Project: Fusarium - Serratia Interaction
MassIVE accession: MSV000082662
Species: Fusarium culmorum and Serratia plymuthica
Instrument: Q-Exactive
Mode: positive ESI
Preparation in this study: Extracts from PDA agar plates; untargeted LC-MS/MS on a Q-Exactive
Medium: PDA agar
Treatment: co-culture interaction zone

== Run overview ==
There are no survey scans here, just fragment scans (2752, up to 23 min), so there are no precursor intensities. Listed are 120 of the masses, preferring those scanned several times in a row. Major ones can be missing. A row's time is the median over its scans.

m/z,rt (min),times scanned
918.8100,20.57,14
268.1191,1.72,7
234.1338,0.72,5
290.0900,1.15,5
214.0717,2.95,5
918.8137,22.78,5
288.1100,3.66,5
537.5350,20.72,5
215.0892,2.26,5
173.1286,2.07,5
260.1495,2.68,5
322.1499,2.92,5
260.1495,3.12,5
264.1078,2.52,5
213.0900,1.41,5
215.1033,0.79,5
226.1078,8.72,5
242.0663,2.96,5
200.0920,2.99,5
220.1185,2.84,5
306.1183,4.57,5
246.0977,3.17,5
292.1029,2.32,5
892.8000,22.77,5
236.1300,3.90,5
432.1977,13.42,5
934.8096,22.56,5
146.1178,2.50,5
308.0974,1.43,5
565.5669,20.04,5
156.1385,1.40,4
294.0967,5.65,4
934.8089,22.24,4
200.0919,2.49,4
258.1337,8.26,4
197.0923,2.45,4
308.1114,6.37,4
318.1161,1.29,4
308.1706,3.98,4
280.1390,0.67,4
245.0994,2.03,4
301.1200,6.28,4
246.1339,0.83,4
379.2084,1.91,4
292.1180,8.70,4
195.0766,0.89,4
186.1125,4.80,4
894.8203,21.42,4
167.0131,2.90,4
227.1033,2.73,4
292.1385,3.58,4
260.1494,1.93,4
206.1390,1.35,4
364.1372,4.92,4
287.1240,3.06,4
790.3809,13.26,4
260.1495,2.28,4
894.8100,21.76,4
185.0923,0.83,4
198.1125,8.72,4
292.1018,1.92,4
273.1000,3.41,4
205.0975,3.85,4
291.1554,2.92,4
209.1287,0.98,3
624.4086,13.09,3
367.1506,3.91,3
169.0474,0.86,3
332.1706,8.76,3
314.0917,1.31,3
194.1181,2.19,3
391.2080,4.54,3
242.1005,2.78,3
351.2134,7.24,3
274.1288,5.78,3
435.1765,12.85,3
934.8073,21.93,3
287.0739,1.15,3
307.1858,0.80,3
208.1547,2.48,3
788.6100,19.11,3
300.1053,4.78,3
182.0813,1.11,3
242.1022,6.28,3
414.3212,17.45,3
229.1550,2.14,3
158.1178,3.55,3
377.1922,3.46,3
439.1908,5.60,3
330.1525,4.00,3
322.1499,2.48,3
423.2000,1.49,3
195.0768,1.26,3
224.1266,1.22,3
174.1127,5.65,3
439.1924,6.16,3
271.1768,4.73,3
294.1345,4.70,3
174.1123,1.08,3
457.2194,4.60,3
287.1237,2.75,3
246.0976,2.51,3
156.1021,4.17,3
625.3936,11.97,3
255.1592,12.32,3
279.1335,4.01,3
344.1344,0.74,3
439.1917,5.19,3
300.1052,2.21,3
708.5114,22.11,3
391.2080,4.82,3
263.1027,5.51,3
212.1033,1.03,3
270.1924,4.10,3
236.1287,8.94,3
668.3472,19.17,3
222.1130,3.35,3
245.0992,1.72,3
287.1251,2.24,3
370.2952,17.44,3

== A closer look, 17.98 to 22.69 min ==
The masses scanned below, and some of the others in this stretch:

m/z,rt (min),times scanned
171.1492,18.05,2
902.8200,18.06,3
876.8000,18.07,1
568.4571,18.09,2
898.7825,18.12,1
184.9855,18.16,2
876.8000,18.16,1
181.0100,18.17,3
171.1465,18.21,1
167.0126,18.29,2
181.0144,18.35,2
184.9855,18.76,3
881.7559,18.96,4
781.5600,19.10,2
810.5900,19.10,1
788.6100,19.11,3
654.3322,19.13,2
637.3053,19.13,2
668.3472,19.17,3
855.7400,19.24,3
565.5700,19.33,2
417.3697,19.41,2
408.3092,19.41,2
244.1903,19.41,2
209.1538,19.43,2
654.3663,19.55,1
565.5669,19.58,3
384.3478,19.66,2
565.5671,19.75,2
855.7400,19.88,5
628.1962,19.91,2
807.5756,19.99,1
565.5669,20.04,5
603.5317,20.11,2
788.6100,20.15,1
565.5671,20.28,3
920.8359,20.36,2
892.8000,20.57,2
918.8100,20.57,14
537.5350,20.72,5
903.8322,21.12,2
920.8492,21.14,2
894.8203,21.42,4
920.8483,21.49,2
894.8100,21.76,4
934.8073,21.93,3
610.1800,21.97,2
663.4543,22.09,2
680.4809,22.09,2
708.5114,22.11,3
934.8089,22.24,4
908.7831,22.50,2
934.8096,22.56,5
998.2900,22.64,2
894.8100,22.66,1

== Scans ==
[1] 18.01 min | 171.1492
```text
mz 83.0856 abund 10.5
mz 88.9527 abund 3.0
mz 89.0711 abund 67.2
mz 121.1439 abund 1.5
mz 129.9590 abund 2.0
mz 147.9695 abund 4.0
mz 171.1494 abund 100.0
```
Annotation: Likely formula C9H18N2O ([M+H]+, ion C9H19N2O+).
Chance of each structure for C9H18N2O [M+H]+: 8% 2-amino-N-cyclohexylpropanamide, CC(N)C(=O)NC1CCCCC1 | 4% 2-(methylamino)-N-(1-methylcyclopentyl)acetamide, CNCC(=O)NC1(C)CCCC1 | 4% 1-Cyclohexyl-3-ethylurea, CCNC(=O)NC1CCCCC1 | 84% other
Fragment ions: 83.0856 = C6H11+ loss of C3H8N2O | 89.0711 = C3H9N2O+ loss of C6H10 | 171.1494 = precursor

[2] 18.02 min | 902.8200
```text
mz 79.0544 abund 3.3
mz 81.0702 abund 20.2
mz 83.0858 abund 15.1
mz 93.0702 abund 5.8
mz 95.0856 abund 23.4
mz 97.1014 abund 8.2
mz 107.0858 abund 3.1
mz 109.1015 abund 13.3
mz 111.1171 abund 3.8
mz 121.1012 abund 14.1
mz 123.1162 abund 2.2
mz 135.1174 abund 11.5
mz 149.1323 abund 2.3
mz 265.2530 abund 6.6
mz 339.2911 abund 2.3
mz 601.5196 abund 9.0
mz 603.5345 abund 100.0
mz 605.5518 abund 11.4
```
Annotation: triacylglycerol; TG 54:3; C57H104O6; [M+NH4]+. Sum composition; the individual chains are not resolved.
Fragment ions: 81.0702 = C6H9+ | 83.0858 = C6H11+ | 93.0702 = C7H9+ | 95.0856 = C7H11+ | 97.1014 = C7H13+ | 109.1015 = C8H13+ | 121.1012 = C9H13+ | 135.1174 = C10H15+ | 265.2530 = C18H33O+ | 601.5196 = C39H69O4+ | 603.5345 = C39H71O4+ | 605.5518 = C39H73O4+

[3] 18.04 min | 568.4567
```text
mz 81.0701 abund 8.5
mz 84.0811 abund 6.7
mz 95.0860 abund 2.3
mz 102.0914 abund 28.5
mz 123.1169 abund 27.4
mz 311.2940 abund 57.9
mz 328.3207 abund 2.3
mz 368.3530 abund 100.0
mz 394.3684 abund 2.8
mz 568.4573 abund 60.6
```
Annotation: Composition C33H62NO6+; not identified further. Class: Fatty Acyls.
Fragment ions: 81.0701 = C6H9+ | 84.0811 = C5H10N+ | 102.0914 = C5H12NO+ | 123.1169 = C9H15+ | 311.2940 = C20H39O2+ | 368.3530 = C23H46NO2+ | 568.4573 = precursor

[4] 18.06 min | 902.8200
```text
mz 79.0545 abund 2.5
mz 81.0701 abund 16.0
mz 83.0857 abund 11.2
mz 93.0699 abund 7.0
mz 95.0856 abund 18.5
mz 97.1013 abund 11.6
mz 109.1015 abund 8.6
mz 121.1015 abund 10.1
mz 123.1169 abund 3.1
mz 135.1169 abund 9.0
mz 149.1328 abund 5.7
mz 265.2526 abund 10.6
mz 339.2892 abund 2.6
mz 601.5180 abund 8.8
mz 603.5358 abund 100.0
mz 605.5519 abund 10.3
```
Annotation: triacylglycerol; TG 54:3; C57H104O6; [M+NH4]+. Only the total of carbons and double bonds is known.
Fragment ions: 81.0701 = C6H9+ | 83.0857 = C6H11+ | 93.0699 = C7H9+ | 95.0856 = C7H11+ | 97.1013 = C7H13+ | 109.1015 = C8H13+ | 121.1015 = C9H13+ | 135.1169 = C10H15+ | 149.1328 = C11H17+ | 265.2526 = C18H33O+ | 601.5180 = C39H69O4+ | 603.5358 = C39H71O4+ | 605.5519 = C39H73O4+

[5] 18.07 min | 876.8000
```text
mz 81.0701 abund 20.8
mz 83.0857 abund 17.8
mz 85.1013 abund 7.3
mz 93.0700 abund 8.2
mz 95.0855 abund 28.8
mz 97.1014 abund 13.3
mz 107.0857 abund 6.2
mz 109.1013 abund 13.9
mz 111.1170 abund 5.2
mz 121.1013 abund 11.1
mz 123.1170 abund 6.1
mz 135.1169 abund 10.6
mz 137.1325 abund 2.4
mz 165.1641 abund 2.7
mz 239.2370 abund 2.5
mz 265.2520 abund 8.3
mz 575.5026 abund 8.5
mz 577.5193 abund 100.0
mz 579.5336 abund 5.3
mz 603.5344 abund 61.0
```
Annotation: Lipid: TG 52:2 (C55H102O6, [M+NH4]+).
Fragment ions: 81.0701 = C6H9+ | 83.0857 = C6H11+ | 85.1013 = C6H13+ | 93.0700 = C7H9+ | 95.0855 = C7H11+ | 97.1014 = C7H13+ | 107.0857 = C8H11+ | 109.1013 = C8H13+ | 111.1170 = C8H15+ | 121.1013 = C9H13+ | 123.1170 = C9H15+ | 135.1169 = C10H15+ | 265.2520 = C18H33O+ | 575.5026 = C37H67O4+ | 577.5193 = C37H69O4+ | 579.5336 = C37H71O4+ | 603.5344 = C39H71O4+

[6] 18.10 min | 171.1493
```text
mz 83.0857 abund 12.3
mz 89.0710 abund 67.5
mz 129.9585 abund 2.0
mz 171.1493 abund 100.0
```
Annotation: Likely formula C9H18N2O ([M+H]+, ion C9H19N2O+).
Chance of each structure for C9H18N2O [M+H]+: 8% 2-amino-N-cyclohexylpropanamide, CC(N)C(=O)NC1CCCCC1 | 4% 2-(methylamino)-N-(1-methylcyclopentyl)acetamide, CNCC(=O)NC1(C)CCCC1 | 4% 1-Cyclohexyl-3-ethylurea, CCNC(=O)NC1CCCCC1 | 84% other
Fragment ions: 83.0857 = C6H11+ loss of C3H8N2O | 89.0710 = C3H9N2O+ loss of C6H10 | 171.1493 = precursor

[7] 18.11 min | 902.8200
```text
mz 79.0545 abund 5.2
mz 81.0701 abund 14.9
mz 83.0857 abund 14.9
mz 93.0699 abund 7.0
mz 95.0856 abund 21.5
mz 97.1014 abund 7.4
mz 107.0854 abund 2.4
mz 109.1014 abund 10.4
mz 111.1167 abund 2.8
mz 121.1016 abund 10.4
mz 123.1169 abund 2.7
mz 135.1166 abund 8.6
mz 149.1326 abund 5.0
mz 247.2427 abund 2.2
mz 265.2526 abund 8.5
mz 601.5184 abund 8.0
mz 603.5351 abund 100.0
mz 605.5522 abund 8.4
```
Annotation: Lipid: TG 54:3 (C57H104O6, [M+NH4]+).
Fragment ions: 79.0545 = C6H7+ | 81.0701 = C6H9+ | 83.0857 = C6H11+ | 93.0699 = C7H9+ | 95.0856 = C7H11+ | 97.1014 = C7H13+ | 109.1014 = C8H13+ | 121.1016 = C9H13+ | 135.1166 = C10H15+ | 149.1326 = C11H17+ | 265.2526 = C18H33O+ | 601.5184 = C39H69O4+ | 603.5351 = C39H71O4+ | 605.5522 = C39H73O4+

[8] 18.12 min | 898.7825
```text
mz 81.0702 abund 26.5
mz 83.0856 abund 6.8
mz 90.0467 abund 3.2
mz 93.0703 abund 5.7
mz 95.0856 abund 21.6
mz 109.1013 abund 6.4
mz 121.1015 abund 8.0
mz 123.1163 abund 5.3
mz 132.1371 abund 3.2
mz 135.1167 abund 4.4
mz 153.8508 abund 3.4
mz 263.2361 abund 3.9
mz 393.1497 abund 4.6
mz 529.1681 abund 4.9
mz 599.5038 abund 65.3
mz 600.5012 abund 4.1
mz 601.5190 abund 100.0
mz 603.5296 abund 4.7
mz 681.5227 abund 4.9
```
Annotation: Lipid: TG 54:5 (C57H100O6, [M+NH4]+). Sum composition; the individual chains are not resolved.
Fragment ions: 81.0702 = C6H9+ | 83.0856 = C6H11+ | 93.0703 = C7H9+ | 95.0856 = C7H11+ | 109.1013 = C8H13+ | 121.1015 = C9H13+ | 123.1163 = C9H15+ | 135.1167 = C10H15+ | 599.5038 = C39H67O4+ | 600.5012 = C38H66NO4+ | 601.5190 = C39H69O4+

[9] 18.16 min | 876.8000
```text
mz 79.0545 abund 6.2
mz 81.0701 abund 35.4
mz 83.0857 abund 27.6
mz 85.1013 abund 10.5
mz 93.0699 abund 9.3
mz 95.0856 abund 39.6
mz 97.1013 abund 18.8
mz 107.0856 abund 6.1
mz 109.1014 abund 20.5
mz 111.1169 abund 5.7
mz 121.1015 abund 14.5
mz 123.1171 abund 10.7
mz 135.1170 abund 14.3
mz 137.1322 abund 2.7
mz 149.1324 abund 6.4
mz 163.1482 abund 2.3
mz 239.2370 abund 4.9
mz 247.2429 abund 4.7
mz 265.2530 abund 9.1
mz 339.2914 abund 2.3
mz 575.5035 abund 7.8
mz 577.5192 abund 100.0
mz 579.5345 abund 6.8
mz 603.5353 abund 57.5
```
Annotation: Lipid: TG 52:2 (C55H102O6, [M+NH4]+). Only the total of carbons and double bonds is known.
Fragment ions: 79.0545 = C6H7+ | 81.0701 = C6H9+ | 83.0857 = C6H11+ | 85.1013 = C6H13+ | 93.0699 = C7H9+ | 95.0856 = C7H11+ | 97.1013 = C7H13+ | 107.0856 = C8H11+ | 109.1014 = C8H13+ | 111.1169 = C8H15+ | 121.1015 = C9H13+ | 123.1171 = C9H15+ | 135.1170 = C10H15+ | 149.1324 = C11H17+ | 239.2370 = C16H31O+ | 247.2429 = C18H31+ | 265.2530 = C18H33O+ | 575.5035 = C37H67O4+ | 577.5192 = C37H69O4+ | 579.5345 = C37H71O4+ | 603.5353 = C39H71O4+

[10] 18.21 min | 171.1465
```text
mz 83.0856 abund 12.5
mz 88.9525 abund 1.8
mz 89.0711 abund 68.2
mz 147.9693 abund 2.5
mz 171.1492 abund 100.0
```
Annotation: Likely formula C9H18N2O ([M+H]+, ion C9H19N2O+).
Fragment ions: 83.0856 = C6H11+ loss of C3H8N2O | 89.0711 = C3H9N2O+ loss of C6H10 | 171.1492 = precursor

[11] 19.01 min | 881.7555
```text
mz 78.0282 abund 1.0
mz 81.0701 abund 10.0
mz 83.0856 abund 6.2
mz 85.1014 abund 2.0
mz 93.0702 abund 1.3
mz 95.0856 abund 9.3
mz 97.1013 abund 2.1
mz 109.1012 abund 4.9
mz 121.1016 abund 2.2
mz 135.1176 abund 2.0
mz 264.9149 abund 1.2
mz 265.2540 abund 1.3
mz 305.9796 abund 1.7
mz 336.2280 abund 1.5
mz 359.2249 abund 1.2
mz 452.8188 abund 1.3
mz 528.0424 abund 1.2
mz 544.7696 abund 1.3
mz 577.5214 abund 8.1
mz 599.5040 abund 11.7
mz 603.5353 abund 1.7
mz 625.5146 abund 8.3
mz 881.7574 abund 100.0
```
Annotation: Likely formula C55H102O6 ([M+Na]+, ion C55H102NaO6+). Class: Glycerolipids. A better scan would help confirm this.
Fragment ions: 81.0701 = C6H9+ | 83.0856 = C6H11+ | 85.1014 = C6H13+ | 93.0702 = C7H9+ | 95.0856 = C7H11+ | 97.1013 = C7H13+ | 109.1012 = C8H13+ | 121.1016 = C9H13+ | 135.1176 = C10H15+ | 265.2540 = C18H33O+ | 577.5214 = C37H69O4+ | 625.5146 = C39H70NaO4+ | 881.7574 = precursor

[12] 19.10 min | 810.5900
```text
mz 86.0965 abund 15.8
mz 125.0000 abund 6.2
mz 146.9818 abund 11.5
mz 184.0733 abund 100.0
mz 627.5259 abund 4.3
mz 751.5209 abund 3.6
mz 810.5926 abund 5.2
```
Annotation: Tentative composition C44H84NNaO8P+. The selected precursor is its M+2 isotope peak.

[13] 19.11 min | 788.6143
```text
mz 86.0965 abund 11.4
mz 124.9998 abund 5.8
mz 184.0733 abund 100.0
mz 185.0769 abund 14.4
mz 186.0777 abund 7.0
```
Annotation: Level 3: PC 36:1 | C44H86NO8P | [M+H]+. Sum composition; the individual chains are not resolved.
Fragment ions: 86.0965 = C5H12N+ | 124.9998 = C2H6O4P+ | 184.0733 = C5H15NO4P+

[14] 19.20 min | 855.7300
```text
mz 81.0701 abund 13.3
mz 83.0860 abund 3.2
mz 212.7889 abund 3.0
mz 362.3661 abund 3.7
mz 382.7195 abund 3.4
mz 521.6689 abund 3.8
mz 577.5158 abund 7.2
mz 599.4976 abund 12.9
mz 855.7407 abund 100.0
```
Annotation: Small ions: 83.0860 C6H11+, 81.0701 C6H9+.

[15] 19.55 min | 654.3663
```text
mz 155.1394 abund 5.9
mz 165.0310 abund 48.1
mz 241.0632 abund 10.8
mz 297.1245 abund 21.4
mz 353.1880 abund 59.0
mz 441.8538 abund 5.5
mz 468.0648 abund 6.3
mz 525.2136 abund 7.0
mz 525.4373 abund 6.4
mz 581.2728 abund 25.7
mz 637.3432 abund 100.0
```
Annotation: Candidate ion formulas, none certain: C28H57NNaO14+ 0.45.

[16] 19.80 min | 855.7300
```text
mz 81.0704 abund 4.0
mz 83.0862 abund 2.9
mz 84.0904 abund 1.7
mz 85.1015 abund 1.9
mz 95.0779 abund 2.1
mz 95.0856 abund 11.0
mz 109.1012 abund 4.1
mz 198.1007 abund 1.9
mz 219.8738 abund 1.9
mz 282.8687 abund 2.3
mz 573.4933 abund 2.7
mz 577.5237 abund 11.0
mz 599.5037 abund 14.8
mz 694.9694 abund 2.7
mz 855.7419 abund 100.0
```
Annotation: Tentative composition C53H98NaO6+.

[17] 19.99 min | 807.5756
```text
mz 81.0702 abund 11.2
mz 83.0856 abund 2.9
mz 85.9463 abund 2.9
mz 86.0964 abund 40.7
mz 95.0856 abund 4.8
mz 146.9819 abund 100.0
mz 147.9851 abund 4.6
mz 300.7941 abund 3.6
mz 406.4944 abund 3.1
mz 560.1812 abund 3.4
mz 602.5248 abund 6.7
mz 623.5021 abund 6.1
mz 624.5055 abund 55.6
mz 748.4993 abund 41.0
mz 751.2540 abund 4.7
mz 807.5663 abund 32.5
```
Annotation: Small ions: 86.0964 C5H12N+, 81.0702 C6H9+.

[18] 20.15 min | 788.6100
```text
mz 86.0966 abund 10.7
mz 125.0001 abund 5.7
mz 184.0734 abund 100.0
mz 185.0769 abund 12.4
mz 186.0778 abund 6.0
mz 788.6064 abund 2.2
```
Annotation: Tentative composition C44H85NO8P+. The selected precursor is its M+2 isotope peak.

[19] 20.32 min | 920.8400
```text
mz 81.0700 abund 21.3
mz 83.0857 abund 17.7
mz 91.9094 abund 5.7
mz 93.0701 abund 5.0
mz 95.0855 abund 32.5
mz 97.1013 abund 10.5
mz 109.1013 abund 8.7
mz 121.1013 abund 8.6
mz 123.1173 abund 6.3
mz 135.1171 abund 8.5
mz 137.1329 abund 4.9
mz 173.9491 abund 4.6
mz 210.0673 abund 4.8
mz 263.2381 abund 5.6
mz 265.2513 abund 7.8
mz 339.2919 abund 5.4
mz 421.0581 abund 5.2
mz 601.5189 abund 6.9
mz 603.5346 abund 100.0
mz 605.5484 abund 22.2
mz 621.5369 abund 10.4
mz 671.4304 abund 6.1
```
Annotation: Small ions: 135.1171 C10H15+, 123.1173 C9H15+, 121.1013 C9H13+, 109.1013 C8H13+, 97.1013 C7H13+, 95.0855 C7H11+, 83.0857 C6H11+, 81.0700 C6H9+.

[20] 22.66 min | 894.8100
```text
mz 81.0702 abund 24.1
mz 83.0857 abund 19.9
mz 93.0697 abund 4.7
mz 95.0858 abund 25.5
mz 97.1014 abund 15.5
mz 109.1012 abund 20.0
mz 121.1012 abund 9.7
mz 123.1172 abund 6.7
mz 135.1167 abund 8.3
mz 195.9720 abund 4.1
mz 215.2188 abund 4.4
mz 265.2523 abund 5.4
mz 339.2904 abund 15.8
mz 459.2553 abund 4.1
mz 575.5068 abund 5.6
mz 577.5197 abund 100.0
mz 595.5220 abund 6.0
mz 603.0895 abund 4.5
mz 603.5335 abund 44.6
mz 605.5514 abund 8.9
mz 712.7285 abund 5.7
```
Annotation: Likely formula C55H104O7 ([M+NH4]+, ion C55H108NO7+).
Fragment ions: 81.0702 = C6H9+ | 83.0857 = C6H11+ | 93.0697 = C7H9+ | 95.0858 = C7H11+ | 97.1014 = C7H13+ | 109.1012 = C8H13+ | 121.1012 = C9H13+ | 123.1172 = C9H15+ | 135.1167 = C10H15+ | 265.2523 = C18H33O+ | 339.2904 = C21H39O3+ | 577.5197 = C37H69O4+ | 605.5514 = C39H73O4+

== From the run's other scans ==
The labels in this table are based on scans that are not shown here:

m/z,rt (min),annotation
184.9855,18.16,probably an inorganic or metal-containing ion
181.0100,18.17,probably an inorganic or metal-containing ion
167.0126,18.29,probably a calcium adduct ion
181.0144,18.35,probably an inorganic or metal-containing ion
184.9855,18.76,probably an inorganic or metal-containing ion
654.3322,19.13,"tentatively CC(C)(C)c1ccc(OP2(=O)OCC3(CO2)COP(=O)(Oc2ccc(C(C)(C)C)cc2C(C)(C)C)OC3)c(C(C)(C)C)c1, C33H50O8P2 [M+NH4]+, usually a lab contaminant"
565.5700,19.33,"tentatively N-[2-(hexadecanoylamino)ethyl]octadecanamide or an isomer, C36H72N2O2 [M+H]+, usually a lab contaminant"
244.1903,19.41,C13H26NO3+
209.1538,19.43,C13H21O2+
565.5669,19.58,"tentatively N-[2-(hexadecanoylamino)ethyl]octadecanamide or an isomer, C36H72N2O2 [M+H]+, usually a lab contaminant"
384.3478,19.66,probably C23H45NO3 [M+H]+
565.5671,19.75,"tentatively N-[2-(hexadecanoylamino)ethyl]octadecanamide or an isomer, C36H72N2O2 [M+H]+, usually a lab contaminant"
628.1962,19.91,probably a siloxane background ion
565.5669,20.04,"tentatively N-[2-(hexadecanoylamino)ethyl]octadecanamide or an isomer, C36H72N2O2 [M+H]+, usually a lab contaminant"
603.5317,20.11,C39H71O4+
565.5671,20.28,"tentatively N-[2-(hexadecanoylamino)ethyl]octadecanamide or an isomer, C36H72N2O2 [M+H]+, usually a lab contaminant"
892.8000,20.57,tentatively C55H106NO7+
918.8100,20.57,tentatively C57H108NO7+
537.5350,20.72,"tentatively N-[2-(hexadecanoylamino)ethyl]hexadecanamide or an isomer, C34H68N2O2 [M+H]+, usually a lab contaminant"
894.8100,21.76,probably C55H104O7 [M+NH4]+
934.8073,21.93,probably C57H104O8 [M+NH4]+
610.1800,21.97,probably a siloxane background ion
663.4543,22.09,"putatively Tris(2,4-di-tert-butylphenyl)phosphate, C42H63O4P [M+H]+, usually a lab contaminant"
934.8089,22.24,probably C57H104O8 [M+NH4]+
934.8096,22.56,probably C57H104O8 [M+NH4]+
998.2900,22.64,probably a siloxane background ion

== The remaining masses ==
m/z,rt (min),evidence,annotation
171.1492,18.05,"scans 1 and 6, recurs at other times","probably C9H18N2O [M+H]+ (perhaps background, or a peak's tail)"
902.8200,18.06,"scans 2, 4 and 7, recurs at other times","TG 54:3, C57H104O6 [M+NH4]+ (perhaps background, or a peak's tail)"
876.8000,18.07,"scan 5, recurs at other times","TG 52:2, C55H102O6 [M+NH4]+ (perhaps background, or a peak's tail)"
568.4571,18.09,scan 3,C33H62NO6+
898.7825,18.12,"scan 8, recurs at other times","TG 54:5, C57H100O6 [M+NH4]+ (perhaps background, or a peak's tail)"
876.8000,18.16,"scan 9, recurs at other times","TG 52:2, C55H102O6 [M+NH4]+ (perhaps background, or a peak's tail)"
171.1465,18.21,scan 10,probably C9H18N2O [M+H]+
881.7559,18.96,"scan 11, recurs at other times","probably C55H102O6 [M+Na]+ (perhaps background, or a peak's tail)"
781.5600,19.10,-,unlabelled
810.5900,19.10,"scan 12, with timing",probably [M+Na]+ of the molecule that gives 788.6100 (PC 36:1)
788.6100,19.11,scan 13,"PC 36:1, C44H86NO8P [M+H]+"
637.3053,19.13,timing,"probably [M+H]+ of the molecule that gives 654.3322 (C33H50O8P2), usually a lab contaminant"
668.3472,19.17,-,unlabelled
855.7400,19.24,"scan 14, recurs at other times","unlabelled (perhaps background, or a peak's tail)"
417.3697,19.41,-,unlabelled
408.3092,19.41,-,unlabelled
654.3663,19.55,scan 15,unlabelled
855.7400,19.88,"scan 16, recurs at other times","perhaps an isotope peak of C53H98NaO6+ (perhaps background, or a peak's tail)"
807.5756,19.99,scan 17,unlabelled
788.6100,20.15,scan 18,perhaps an isotope peak of C44H85NO8P+
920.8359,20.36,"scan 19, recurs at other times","unlabelled (perhaps background, or a peak's tail)"
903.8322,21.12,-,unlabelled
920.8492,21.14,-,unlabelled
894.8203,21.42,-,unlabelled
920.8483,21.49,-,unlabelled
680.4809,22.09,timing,"probably [M+NH4]+ of the molecule that gives 663.4543 (putatively Tris(2,4-di-tert-butylphenyl)phosphate), usually a lab contaminant"
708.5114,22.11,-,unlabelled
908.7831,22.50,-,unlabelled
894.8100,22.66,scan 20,probably C55H104O7 [M+NH4]+

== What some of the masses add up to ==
- At 19.11 min, 2 masses probably come from one molecule, PC 36:1 (C44H86NO8P): 788.6100 [M+H]+ and 810.5900 [M+Na]+.
- At 19.13 min, 2 masses probably come from one molecule, tentatively CC(C)(C)c1ccc(OP2(=O)OCC3(CO2)COP(=O)(Oc2ccc(C(C)(C)C)cc2C(C)(C)C)OC3)c(C(C)(C)C)c1 (C33H50O8P2), usually a lab contaminant: 654.3322 [M+NH4]+ and 637.3053 [M+H]+.
- At 22.09 min, 2 masses probably come from one molecule, putatively Tris(2,4-di-tert-butylphenyl)phosphate (C42H63O4P), usually a lab contaminant: 663.4543 [M+H]+ and 680.4809 [M+NH4]+.